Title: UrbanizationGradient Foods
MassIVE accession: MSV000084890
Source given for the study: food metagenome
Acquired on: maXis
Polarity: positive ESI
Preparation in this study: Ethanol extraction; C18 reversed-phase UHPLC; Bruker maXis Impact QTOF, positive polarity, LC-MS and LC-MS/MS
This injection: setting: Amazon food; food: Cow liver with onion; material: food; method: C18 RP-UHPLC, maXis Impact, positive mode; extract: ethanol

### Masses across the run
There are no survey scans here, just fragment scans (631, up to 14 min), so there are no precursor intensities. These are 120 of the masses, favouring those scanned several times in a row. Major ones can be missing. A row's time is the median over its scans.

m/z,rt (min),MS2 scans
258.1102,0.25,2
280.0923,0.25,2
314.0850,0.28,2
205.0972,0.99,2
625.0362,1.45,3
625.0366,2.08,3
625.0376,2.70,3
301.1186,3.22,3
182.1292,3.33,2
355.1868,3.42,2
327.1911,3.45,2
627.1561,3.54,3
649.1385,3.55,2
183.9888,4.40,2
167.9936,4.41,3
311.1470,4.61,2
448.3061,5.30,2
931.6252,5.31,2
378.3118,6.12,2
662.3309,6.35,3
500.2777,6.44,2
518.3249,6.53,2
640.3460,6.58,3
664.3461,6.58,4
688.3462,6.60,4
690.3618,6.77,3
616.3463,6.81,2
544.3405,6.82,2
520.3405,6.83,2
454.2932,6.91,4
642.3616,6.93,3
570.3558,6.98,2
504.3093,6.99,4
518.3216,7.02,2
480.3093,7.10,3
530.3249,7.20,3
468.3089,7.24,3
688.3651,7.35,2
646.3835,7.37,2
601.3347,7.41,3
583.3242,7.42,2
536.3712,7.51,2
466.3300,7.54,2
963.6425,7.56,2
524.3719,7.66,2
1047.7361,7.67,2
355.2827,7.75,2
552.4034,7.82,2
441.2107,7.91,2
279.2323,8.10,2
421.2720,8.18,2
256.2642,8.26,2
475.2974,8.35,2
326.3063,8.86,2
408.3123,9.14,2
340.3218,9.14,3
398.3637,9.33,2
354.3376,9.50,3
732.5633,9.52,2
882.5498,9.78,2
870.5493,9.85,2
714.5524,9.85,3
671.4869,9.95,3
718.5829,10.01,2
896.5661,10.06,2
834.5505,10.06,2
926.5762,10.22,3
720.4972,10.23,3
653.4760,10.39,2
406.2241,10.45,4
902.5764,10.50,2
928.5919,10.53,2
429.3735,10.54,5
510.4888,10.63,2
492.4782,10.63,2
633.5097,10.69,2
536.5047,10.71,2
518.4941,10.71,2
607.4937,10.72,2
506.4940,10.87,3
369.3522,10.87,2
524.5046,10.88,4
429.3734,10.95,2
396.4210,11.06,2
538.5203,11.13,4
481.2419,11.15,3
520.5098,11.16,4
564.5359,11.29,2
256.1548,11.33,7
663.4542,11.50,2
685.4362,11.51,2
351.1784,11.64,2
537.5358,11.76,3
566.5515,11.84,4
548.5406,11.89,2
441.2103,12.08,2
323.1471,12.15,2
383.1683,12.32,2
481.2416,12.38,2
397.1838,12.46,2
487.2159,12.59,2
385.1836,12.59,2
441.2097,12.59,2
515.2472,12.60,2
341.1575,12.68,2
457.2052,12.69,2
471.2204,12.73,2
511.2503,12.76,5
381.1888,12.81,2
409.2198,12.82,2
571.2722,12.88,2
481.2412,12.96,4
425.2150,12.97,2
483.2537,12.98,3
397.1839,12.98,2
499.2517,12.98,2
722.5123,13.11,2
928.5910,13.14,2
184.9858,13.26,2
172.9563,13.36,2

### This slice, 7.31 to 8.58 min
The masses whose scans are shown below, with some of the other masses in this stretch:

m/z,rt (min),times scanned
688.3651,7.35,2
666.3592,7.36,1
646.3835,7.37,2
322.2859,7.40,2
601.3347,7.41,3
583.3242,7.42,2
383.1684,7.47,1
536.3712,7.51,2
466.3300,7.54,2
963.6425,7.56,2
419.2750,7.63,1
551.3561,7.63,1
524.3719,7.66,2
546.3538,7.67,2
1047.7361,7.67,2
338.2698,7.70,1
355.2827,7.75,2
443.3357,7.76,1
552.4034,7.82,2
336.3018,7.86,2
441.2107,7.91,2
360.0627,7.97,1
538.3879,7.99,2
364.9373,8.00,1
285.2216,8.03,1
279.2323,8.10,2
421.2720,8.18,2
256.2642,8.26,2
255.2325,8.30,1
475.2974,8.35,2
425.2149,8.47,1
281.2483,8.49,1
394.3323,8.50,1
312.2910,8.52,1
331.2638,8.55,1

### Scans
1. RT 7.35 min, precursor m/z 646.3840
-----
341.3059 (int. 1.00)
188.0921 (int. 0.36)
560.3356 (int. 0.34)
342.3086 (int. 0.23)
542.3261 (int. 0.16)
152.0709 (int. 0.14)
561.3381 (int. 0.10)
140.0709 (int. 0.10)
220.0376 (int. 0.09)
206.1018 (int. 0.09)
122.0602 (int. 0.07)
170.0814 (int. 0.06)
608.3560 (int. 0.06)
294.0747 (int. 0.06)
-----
Fragments with one fitting formula: 170.0814 C8H12NO3+, 152.0709 C8H10NO2+, 140.0709 C7H10NO2+, 122.0602 C7H8NO+. No confident formula. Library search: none.

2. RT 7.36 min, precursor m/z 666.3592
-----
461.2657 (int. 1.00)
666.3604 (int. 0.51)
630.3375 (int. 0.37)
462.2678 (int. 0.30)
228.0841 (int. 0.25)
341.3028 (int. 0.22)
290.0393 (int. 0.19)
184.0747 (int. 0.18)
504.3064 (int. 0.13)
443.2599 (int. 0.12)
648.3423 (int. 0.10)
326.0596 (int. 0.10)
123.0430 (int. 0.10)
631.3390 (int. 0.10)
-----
Ion C29H58NNaO12P+, likely [M+Na]+ of C29H58NO12P; structure open. (p = 0.93). Likely class: Glycerophospholipids.
Chance of each structure for C29H58NO12P [M+Na]+:
  0.11 CCCCCCCCCCCCCCCCCC(=O)OCC(O)COP(=O)(O)OCCNCC1(O)OCC(O)C(O)C1O
  0.05 CCCCCCCCCCCCCCCCCC(=O)OCC(O)COP(=O)(O)OCCNC1OC(CO)C(O)C(O)C1O (in silico)
  0.04 CCCCCCCCCCCCCCCCCC(=O)OC(CO)COP(=O)(O)OCCNCC1(O)OCC(O)C(O)C1O
  0.80 other
Peaks:
  228.0841 = C8H15NNaO5+
  290.0393 = C8H14NNaO7P+
  504.3064 = C23H48NNaO7P+
  666.3604 = precursor

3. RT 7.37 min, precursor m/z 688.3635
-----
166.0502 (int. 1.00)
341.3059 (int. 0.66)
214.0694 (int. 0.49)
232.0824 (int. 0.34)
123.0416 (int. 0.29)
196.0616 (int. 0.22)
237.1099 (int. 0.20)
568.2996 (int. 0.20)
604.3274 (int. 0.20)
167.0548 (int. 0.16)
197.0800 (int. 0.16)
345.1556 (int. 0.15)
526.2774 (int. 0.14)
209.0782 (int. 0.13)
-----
No confident formula. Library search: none.

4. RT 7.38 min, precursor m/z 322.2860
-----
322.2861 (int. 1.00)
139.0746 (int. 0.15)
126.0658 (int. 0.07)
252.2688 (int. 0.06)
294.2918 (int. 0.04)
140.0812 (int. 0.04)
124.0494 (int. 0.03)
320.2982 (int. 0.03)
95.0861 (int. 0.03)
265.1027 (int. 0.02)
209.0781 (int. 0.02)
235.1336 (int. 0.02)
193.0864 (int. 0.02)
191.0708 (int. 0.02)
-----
Mass differences fit CO to 294.2918. Tentative formulas, best first: C19H36N3O+ 0.71. The first would be C19H35N3O as [M+H]+. Assuming C19H36N3O+: peaks explained: 294.2918 C18H36N3+, 252.2688 C17H34N+, 140.0812 C6H10N3O+, 126.0658 C5H8N3O+, 95.0861 C7H11+. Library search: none.

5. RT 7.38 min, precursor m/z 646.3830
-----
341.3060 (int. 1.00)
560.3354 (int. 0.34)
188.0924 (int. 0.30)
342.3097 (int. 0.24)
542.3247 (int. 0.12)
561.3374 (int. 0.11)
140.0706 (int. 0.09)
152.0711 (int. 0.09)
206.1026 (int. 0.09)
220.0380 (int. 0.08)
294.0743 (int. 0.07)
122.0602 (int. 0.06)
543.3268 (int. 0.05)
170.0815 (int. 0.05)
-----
Fragments with one fitting formula: 152.0711 C8H10NO2+, 140.0706 C7H10NO2+, 122.0602 C7H8NO+. No confident formula. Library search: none.

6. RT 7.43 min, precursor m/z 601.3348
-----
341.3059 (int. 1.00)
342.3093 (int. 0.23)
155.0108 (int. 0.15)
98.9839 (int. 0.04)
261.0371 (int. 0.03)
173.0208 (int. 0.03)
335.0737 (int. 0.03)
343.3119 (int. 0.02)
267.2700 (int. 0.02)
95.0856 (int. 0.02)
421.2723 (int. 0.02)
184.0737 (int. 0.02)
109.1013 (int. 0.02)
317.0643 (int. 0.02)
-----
Likely the lipid LPI 18:0 (C27H53O12P, [M+H]+). (p = 0.78).
Peaks:
  98.9839 = H4O4P+
  155.0108 = C3H8O5P+
  341.3059 = C21H41O3+

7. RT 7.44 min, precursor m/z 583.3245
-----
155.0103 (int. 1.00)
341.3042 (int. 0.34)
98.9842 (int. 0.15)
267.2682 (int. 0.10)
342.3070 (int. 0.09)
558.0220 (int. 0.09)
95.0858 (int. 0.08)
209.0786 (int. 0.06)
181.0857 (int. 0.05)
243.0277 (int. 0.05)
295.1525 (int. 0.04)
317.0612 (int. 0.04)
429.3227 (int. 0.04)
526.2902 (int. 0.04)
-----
Likely the lipid LPI 18:0 (C27H53O12P, [M+H-H2O]+). (p = 0.74).
Peaks:
  95.0858 = C7H11+
  98.9842 = H4O4P+
  155.0103 = C3H8O5P+
  181.0857 = C10H13O3+
  243.0277 = C6H12O8P+
  267.2682 = C18H35O+
  341.3042 = C21H41O3+

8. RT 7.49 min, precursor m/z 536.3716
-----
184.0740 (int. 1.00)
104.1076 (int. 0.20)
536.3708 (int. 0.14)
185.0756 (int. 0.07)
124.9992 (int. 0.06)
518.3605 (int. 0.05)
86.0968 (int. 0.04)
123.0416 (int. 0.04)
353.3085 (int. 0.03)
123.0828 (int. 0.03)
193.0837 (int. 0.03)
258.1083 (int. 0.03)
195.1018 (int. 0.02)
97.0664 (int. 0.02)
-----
Level 3: LPC 19:1 | C27H54NO7P | [M+H]+.
Peaks:
  86.0968 = C5H12N+
  104.1076 = C5H14NO+
  124.9992 = C2H6O4P+
  184.0740 = C5H15NO4P+
  518.3605 = C27H53NO6P+ (loss of H2O)
  536.3708 = precursor

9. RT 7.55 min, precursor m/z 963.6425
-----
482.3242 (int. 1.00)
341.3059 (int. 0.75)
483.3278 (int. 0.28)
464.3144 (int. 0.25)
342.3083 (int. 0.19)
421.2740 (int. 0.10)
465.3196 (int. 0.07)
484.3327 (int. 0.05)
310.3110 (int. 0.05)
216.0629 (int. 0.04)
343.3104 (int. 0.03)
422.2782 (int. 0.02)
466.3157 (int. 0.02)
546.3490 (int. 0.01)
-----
The ion is C46H97N2O14P2+. (p = 0.95). Likely class: Glycerophospholipids.
Peaks:
  310.3110 = C20H40NO+
  341.3059 = C21H41O3+
  464.3144 = C23H47NO6P+
  482.3242 = C23H49NO7P+

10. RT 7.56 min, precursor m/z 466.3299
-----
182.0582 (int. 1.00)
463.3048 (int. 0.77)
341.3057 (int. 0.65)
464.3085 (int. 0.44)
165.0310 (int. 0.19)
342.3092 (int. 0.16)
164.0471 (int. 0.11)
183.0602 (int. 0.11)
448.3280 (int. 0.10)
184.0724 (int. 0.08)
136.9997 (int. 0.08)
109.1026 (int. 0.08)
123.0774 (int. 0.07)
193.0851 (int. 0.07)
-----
Ion C23H49NO6P+, likely [M+H]+ of C23H48NO6P; structure open. A better scan would help confirm this. (p = 0.79).
Chance of each structure for C23H48NO6P [M+H]+:
  0.07 CCCCCCCCC=CCCCCCCCCNCCOP(=O)(O)OCC(O)CO (in silico)
  0.93 other
Peaks:
  136.9997 = C3H6O4P+
  164.0471 = C5H11NO3P+
  165.0310 = C5H10O4P+
  182.0582 = C5H13NO4P+
  341.3057 = C21H41O3+

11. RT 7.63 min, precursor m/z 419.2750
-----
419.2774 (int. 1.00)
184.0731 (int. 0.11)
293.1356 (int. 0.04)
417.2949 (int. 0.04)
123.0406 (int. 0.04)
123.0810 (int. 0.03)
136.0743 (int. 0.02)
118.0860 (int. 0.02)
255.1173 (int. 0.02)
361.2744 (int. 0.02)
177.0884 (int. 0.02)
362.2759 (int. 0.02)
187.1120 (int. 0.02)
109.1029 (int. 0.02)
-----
Fragments with one fitting formula: 123.0810 C8H11O+, 118.0860 C5H12NO2+. No confident formula. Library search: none.

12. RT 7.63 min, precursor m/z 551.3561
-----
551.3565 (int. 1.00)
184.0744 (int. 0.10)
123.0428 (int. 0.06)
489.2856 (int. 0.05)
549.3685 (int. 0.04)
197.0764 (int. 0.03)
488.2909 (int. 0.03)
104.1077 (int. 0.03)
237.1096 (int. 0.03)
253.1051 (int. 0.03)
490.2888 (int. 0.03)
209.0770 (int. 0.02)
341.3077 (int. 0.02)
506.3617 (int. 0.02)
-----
Fragments with one fitting formula: 104.1077 C5H14NO+. Often a marker: 104.1077 (choline); isomers are possible. No confident formula. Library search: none.

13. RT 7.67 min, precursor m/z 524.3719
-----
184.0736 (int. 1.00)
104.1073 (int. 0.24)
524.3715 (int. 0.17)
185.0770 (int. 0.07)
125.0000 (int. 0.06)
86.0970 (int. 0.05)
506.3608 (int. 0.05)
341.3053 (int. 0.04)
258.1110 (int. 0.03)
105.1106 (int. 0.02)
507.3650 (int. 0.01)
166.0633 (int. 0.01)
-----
lysophosphatidylcholine; LPC 18:0; C26H54NO7P; [M+H]+.
Peaks:
  86.0970 = C5H12N+
  104.1073 = C5H14NO+
  125.0000 = C2H6O4P+
  184.0736 = C5H15NO4P+
  341.3053 = C21H41O3+
  506.3608 = C26H53NO6P+ (loss of H2O)
  524.3715 = precursor

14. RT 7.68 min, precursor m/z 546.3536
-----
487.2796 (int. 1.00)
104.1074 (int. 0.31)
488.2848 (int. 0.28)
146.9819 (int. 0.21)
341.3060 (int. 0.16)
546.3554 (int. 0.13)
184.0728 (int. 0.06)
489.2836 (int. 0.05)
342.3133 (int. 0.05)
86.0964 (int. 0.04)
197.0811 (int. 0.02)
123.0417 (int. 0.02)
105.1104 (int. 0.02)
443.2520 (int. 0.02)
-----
Comes out with scan 13, and the two masses fit one molecule, C26H54NO7P, as [M+H]+ there and [M+Na]+ here. [M+Na]+ of LPC 18:0, C26H54NO7P; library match, given at the level the spectrum supports.
Peaks:
  86.0964 = C5H12N+
  104.1074 = C5H14NO+
  146.9819 = C2H5NaO4P+
  341.3060 = C21H41O3+
  487.2796 = C23H45NaO7P+ (loss of C3H9N)
  546.3554 = precursor

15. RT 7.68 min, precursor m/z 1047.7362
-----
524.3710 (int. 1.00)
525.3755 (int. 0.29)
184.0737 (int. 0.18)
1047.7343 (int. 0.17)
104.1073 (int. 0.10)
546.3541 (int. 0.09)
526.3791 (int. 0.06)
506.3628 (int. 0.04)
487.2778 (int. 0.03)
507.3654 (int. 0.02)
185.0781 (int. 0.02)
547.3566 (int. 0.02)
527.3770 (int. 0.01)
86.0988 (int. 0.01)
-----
Appears at about the same time as scan 13, and together they fit one molecule, C26H54NO7P, as [M+H]+ there and [2M+H]+ here. So this ion is probably C52H109N2O14P2+.

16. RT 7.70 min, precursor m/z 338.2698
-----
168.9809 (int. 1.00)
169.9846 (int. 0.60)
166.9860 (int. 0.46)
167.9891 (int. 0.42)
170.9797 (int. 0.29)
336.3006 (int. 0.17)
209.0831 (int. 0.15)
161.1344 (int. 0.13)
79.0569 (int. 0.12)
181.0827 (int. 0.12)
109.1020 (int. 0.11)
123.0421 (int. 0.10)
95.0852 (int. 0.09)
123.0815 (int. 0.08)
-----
Best ion formula, uncertain: C20H36NO3+. Much of the strong signal is not assigned to this ion.

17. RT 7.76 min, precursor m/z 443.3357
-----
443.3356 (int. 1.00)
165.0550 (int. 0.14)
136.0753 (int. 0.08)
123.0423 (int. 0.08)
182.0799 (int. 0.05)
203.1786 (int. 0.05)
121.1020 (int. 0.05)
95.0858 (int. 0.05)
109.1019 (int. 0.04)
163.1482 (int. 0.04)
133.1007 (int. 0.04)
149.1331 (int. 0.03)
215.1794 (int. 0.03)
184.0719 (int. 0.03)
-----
Fragments with one fitting formula: 163.1482 C12H19+, 149.1331 C11H17+, 109.1019 C8H13+, 95.0858 C7H11+. No confident formula. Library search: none.

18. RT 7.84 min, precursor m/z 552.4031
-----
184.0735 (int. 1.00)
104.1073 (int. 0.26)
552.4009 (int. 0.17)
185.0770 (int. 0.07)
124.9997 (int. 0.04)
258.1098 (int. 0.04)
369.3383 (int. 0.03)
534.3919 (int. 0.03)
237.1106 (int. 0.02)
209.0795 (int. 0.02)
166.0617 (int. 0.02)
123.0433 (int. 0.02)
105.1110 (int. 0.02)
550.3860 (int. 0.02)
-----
Lipid: LPC 20:0 (C28H58NO7P, [M+H]+).
Peaks:
  104.1073 = C5H14NO+
  124.9997 = C2H6O4P+
  184.0735 = C5H15NO4P+
  552.4009 = precursor

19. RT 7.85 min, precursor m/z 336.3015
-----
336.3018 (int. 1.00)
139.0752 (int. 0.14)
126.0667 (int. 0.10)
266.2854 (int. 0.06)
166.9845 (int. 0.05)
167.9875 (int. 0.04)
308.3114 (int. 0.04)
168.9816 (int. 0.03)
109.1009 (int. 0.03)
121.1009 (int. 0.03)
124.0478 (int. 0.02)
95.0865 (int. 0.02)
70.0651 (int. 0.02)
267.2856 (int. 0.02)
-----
Fragments with one fitting formula: 126.0667 C5H8N3O+, 121.1009 C9H13+, 109.1009 C8H13+, 70.0651 C4H8N+. No confident formula. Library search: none.

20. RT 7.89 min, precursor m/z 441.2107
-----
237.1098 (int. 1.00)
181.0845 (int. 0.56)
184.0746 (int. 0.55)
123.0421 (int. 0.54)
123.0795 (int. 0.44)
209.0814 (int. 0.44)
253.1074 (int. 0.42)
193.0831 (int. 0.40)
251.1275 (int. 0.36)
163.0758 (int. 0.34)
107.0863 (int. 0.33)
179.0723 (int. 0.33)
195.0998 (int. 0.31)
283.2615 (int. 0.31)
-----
No confident formula. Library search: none.

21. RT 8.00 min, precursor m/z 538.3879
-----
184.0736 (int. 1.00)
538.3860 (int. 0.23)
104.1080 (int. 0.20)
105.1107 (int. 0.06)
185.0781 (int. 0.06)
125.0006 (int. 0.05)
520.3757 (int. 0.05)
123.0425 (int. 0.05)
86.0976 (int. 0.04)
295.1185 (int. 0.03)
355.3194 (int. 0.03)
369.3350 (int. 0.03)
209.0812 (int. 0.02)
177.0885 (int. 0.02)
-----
[M+H]+ of LPC 19:0, C27H56NO7P (rule-based lipid annotation). Branching and the place of the chain on the backbone are not determined.
Peaks:
  104.1080 = C5H14NO+
  125.0006 = C2H6O4P+
  184.0736 = C5H15NO4P+
  520.3757 = C27H55NO6P+ (loss of H2O)
  538.3860 = precursor

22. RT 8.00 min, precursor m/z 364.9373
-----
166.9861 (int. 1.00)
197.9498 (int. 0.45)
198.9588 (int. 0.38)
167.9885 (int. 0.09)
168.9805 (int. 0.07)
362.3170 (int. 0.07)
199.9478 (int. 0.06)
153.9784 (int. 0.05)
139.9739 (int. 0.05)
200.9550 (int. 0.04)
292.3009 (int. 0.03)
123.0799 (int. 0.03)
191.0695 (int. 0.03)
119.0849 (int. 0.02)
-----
Reads as inorganic or metal-containing ion. (p = 0.80)

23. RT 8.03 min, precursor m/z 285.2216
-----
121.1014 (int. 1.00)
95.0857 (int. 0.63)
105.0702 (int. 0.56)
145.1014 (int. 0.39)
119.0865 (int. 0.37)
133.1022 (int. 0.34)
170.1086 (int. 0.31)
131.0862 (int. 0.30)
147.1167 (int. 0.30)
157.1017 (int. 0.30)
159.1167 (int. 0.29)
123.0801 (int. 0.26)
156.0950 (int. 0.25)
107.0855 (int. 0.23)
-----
The ion is C20H29O+. (p = 1.00).
Peaks:
  95.0857 = C7H11+
  105.0702 = C8H9+
  107.0855 = C8H11+
  119.0865 = C9H11+
  121.1014 = C9H13+
  123.0801 = C8H11O+
  131.0862 = C10H11+
  133.1022 = C10H13+
  145.1014 = C11H13+
  147.1167 = C11H15+
  157.1017 = C12H13+
  159.1167 = C12H15+
  170.1086 = C13H14+•

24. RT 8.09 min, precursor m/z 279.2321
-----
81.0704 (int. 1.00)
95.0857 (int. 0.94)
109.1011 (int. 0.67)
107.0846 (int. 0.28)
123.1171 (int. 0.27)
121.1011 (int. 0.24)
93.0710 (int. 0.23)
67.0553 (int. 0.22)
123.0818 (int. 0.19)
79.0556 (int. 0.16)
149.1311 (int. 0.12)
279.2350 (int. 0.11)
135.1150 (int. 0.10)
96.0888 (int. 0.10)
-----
Likely the lipid FA 18:3 (C18H30O2, [M+H]+). (p = 0.81).
Peaks:
  81.0704 = C6H9+
  93.0710 = C7H9+
  95.0857 = C7H11+
  109.1011 = C8H13+
  121.1011 = C9H13+
  123.1171 = C9H15+
  279.2350 = precursor

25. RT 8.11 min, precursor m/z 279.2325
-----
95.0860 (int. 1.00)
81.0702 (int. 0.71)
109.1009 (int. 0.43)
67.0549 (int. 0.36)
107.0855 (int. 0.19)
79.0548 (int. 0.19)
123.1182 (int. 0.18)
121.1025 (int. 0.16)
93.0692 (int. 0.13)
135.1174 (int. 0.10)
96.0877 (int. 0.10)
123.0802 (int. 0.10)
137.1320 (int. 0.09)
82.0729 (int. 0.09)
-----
The ion is C18H31O2+. (p = 1.00).
Peaks:
  67.0549 = C5H7+
  79.0548 = C6H7+
  81.0702 = C6H9+
  93.0692 = C7H9+
  95.0860 = C7H11+
  107.0855 = C8H11+
  109.1009 = C8H13+
  123.0802 = C8H11O+
  135.1174 = C10H15+
  137.1320 = C10H17+

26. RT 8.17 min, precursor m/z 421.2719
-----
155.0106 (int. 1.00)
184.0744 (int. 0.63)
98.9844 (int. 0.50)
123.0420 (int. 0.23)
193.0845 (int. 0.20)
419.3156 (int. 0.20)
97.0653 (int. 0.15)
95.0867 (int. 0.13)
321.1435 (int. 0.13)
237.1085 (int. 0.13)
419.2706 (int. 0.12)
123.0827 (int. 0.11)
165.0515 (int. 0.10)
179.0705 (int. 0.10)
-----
Fragments with one fitting formula: 97.0653 C6H9O+. No confident formula. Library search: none.

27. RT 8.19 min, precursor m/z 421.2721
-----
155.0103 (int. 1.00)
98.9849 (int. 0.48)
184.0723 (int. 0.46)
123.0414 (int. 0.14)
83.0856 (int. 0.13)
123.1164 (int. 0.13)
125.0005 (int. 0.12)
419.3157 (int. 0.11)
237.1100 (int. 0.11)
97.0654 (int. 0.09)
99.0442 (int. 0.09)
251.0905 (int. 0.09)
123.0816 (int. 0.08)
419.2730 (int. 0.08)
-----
Fragments with one fitting formula: 123.1164 C9H15+, 99.0442 C5H7O2+, 97.0654 C6H9O+, 83.0856 C6H11+. No confident formula. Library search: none.

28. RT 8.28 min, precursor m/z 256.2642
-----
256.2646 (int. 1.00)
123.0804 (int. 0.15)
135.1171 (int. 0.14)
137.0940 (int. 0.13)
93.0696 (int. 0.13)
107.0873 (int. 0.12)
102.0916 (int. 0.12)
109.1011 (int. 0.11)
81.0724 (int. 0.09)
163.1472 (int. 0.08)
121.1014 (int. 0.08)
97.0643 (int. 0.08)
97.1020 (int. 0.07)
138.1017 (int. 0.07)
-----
The ion is C16H34NO+. A better scan would help confirm this.

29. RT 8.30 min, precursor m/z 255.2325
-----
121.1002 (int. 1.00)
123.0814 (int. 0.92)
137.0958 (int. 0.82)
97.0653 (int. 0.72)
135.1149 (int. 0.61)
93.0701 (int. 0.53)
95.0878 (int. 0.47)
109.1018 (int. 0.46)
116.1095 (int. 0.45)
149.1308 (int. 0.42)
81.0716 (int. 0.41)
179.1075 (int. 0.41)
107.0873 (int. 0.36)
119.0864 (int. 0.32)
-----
Ion C16H31O2+, likely [M+H]+ of C16H30O2; structure open.

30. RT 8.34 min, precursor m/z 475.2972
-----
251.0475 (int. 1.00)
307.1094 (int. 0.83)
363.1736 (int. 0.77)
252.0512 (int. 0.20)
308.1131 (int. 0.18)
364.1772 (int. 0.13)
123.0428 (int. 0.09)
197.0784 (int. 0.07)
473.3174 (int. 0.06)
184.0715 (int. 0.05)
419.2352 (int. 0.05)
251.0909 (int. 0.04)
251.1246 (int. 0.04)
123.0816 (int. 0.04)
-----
Ion C28H44O4P+, likely [M+H]+ of C28H43O4P; structure open. (p = 0.87). Likely class: Organic phosphoric acids and derivatives.
Peaks:
  123.0816 = C8H11O+
  251.0475 = C12H12O4P+
  307.1094 = C16H20O4P+
  363.1736 = C20H28O4P+
  419.2352 = C24H36O4P+ (loss of C4H8)

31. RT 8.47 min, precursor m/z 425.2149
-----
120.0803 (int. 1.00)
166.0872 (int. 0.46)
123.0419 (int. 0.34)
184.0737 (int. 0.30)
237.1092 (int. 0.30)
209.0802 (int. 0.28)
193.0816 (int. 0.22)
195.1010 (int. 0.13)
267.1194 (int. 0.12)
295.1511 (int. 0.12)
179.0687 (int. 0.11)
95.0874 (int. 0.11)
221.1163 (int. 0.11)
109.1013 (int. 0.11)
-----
Fragments with one fitting formula: 166.0872 C9H12NO2+, 109.1013 C8H13+. No confident formula. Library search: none.

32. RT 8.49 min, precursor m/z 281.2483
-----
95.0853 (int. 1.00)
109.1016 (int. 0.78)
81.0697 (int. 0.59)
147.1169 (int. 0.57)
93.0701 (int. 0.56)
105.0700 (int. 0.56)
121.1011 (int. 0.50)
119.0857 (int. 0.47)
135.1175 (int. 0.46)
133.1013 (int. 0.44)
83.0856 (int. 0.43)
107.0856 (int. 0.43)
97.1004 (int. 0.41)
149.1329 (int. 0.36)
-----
The ion is C18H33O2+. (p = 1.00). Likely class: Fatty Acyls.
Peaks:
  81.0697 = C6H9+
  83.0856 = C6H11+
  93.0701 = C7H9+
  95.0853 = C7H11+
  97.1004 = C7H13+
  105.0700 = C8H9+
  107.0856 = C8H11+
  109.1016 = C8H13+
  119.0857 = C9H11+
  121.1011 = C9H13+
  133.1013 = C10H13+
  135.1175 = C10H15+
  147.1169 = C11H15+
  149.1329 = C11H17+

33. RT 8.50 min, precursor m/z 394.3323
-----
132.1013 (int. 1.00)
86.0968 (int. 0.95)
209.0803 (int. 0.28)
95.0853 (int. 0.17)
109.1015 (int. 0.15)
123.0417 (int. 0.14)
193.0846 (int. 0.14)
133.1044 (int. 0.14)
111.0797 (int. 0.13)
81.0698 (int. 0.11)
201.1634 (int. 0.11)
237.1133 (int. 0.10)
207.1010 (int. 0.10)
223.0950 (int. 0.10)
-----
Likely the lipid FA 18:2 amide of leucine (C24H43NO3, [M+H]+). (p = 0.76).
Peaks:
  81.0698 = C6H9+
  86.0968 = C5H12N+
  95.0853 = C7H11+
  109.1015 = C8H13+
  111.0797 = C7H11O+
  132.1013 = C6H14NO2+
  201.1634 = C15H21+
  207.1010 = C12H15O3+

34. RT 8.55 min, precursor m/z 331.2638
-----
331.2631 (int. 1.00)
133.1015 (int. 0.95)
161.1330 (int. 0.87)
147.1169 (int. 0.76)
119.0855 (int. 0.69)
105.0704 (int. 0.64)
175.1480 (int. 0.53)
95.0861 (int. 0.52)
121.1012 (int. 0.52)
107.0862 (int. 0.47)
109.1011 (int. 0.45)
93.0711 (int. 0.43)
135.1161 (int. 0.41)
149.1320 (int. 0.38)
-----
Ion C22H35O2+, likely [M+H]+ of C22H34O2; structure open. (p = 0.71).
Peaks:
  95.0861 = C7H11+
  105.0704 = C8H9+
  107.0862 = C8H11+
  109.1011 = C8H13+
  119.0855 = C9H11+
  121.1012 = C9H13+
  133.1015 = C10H13+
  135.1161 = C10H15+
  147.1169 = C11H15+
  149.1320 = C11H17+
  161.1330 = C12H17+
  175.1480 = C13H19+
  331.2631 = precursor

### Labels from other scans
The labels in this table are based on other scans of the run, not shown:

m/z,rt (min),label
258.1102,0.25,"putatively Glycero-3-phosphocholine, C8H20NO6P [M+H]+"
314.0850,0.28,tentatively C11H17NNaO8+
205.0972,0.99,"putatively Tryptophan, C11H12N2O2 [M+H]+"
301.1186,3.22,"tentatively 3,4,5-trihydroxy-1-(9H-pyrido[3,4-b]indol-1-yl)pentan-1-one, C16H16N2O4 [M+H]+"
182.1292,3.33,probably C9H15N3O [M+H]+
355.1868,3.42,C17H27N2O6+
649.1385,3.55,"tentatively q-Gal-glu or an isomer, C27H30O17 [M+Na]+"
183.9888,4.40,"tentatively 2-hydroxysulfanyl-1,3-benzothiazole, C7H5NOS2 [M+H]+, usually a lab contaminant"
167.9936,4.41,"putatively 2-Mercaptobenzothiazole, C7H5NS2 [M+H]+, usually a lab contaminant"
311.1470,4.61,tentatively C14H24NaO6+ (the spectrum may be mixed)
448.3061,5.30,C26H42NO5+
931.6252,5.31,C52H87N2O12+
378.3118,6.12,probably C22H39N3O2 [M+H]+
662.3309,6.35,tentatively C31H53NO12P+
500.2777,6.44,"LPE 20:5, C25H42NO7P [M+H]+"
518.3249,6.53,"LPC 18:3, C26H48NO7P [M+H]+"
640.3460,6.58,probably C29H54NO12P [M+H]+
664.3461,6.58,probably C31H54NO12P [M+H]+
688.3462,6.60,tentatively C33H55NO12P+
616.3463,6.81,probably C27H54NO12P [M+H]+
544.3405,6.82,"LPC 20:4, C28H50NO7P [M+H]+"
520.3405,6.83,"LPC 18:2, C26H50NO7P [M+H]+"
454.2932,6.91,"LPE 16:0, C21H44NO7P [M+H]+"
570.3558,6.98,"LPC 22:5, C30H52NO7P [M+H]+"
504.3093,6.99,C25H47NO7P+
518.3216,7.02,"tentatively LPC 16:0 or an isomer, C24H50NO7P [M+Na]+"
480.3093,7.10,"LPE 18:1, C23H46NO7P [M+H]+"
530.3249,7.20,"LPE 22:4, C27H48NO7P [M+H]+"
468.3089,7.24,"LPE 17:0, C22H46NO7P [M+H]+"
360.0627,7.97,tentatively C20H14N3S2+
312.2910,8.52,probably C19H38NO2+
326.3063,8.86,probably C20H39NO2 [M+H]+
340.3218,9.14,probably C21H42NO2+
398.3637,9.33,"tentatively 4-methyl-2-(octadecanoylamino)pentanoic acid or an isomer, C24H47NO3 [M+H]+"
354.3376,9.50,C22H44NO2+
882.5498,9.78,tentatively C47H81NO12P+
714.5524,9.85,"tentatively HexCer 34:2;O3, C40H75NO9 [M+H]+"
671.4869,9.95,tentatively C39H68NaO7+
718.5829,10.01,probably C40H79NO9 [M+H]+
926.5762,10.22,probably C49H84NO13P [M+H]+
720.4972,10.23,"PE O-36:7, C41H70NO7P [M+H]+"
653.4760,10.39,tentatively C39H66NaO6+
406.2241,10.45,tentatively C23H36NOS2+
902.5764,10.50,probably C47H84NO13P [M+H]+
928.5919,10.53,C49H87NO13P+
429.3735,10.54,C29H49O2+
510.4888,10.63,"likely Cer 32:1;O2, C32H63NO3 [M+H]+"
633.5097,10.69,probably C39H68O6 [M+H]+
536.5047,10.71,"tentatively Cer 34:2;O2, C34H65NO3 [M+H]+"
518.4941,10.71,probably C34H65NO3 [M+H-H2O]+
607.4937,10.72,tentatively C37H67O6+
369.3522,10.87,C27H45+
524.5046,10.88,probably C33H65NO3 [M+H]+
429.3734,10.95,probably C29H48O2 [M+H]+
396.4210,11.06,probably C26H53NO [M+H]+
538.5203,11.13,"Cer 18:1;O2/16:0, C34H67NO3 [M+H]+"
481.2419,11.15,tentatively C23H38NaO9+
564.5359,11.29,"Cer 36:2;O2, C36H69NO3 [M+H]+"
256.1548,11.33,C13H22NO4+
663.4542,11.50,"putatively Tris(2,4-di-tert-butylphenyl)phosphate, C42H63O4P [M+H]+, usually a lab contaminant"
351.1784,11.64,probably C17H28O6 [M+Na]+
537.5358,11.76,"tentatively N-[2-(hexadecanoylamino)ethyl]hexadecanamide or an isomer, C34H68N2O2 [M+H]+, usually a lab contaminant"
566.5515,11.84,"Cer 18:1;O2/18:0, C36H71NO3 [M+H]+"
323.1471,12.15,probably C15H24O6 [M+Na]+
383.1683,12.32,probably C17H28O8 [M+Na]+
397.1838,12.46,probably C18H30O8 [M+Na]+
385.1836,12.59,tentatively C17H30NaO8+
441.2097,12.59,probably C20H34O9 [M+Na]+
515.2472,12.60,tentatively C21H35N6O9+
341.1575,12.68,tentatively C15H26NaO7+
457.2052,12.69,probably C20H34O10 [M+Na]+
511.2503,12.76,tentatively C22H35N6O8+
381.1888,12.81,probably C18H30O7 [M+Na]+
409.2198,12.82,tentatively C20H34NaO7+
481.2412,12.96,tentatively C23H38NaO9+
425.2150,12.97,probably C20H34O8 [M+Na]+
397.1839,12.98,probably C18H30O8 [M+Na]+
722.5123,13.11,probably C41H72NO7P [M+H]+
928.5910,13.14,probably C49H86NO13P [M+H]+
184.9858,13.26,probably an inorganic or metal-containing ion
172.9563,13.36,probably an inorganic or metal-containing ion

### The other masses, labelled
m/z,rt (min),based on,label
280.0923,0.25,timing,probably [M+Na]+ of the molecule that gives 258.1102 (putatively Glycero-3-phosphocholine)
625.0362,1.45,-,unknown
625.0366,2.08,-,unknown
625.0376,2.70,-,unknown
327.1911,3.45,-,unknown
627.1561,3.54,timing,probably [M+H]+ of the molecule that gives 649.1385 (tentatively q-Gal-glu or an isomer)
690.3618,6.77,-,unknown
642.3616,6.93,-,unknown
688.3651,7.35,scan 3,unknown
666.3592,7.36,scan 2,probably C29H58NO12P [M+Na]+
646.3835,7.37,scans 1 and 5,unknown
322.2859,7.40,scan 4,unknown
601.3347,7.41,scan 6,"likely LPI 18:0, C27H53O12P [M+H]+"
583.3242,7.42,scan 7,"likely LPI 18:0, C27H53O12P [M+H-H2O]+"
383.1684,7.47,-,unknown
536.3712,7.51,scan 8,"LPC 19:1, C27H54NO7P [M+H]+"
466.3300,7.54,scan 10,probably C23H48NO6P [M+H]+
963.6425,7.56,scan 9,C46H97N2O14P2+
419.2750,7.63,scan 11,unknown
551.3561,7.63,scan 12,unknown
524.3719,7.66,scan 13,"LPC 18:0, C26H54NO7P [M+H]+"
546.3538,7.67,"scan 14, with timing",probably [M+Na]+ of the molecule that gives 524.3719 (LPC 18:0)
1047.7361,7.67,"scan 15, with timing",probably [2M+H]+ of the molecule that gives 524.3719 (LPC 18:0)
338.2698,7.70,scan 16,tentatively C20H36NO3+ (the spectrum may be mixed)
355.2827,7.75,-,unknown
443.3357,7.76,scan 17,unknown
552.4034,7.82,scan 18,"LPC 20:0, C28H58NO7P [M+H]+"
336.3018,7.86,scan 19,unknown
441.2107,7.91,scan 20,unknown
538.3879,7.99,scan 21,"LPC 19:0, C27H56NO7P [M+H]+"
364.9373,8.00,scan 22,probably an inorganic or metal-containing ion
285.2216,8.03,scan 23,C20H29O+
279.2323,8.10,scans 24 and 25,"likely FA 18:3, C18H30O2 [M+H]+"
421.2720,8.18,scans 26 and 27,unknown
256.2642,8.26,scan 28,probably C16H34NO+
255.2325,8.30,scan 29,probably C16H30O2 [M+H]+
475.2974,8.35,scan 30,probably C28H43O4P [M+H]+
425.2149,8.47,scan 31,unknown
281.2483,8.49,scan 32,C18H33O2+
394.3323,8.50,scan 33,"likely FA 18:2 amide of leucine, C24H43NO3 [M+H]+"
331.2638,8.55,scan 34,probably C22H34O2 [M+H]+
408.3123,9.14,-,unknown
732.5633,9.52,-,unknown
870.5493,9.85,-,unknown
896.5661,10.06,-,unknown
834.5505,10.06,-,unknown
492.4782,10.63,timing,probably [M+H-H2O]+ of the molecule that gives 510.4888 (likely Cer 32:1;O2)
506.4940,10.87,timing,probably [M+H-H2O]+ of the molecule that gives 524.5046 (C33H65NO3)
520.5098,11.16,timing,probably [M+H-H2O]+ of the molecule that gives 538.5203 (Cer 18:1;O2/16:0)
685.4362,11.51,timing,"probably [M+Na]+ of the molecule that gives 663.4542 (putatively Tris(2,4-di-tert-butylphenyl)phosphate), usually a lab contaminant"
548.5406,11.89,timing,probably [M+H-H2O]+ of the molecule that gives 566.5515 (Cer 18:1;O2/18:0)
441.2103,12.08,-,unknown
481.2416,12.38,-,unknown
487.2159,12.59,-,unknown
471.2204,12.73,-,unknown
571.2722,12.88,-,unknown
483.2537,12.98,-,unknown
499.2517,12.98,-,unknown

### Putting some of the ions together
- At 0.25 min, 2 masses probably come from one molecule, putatively Glycero-3-phosphocholine (C8H20NO6P): 258.1102 [M+H]+ and 280.0923 [M+Na]+.
- At 3.55 min, 2 masses probably come from one molecule, tentatively q-Gal-glu or an isomer (C27H30O17): 649.1385 [M+Na]+ and 627.1561 [M+H]+.
- At 7.66 min, 3 masses probably come from one molecule, LPC 18:0 (C26H54NO7P): 524.3719 [M+H]+, 546.3538 [M+Na]+ and 1047.7361 [2M+H]+.
- At 10.63 min, 2 masses probably come from one molecule, likely Cer 32:1;O2 (C32H63NO3): 510.4888 [M+H]+ and 492.4782 [M+H-H2O]+.
- At 10.88 min, 2 masses probably come from one molecule, C33H65NO3: 524.5046 [M+H]+ and 506.4940 [M+H-H2O]+.
- At 11.13 min, 2 masses probably come from one molecule, Cer 18:1;O2/16:0 (C34H67NO3): 538.5203 [M+H]+ and 520.5098 [M+H-H2O]+.
- At 11.50 min, 2 masses probably come from one molecule, putatively Tris(2,4-di-tert-butylphenyl)phosphate (C42H63O4P), usually a lab contaminant: 663.4542 [M+H]+ and 685.4362 [M+Na]+.
- At 11.84 min, 2 masses probably come from one molecule, Cer 18:1;O2/18:0 (C36H71NO3): 566.5515 [M+H]+ and 548.5406 [M+H-H2O]+.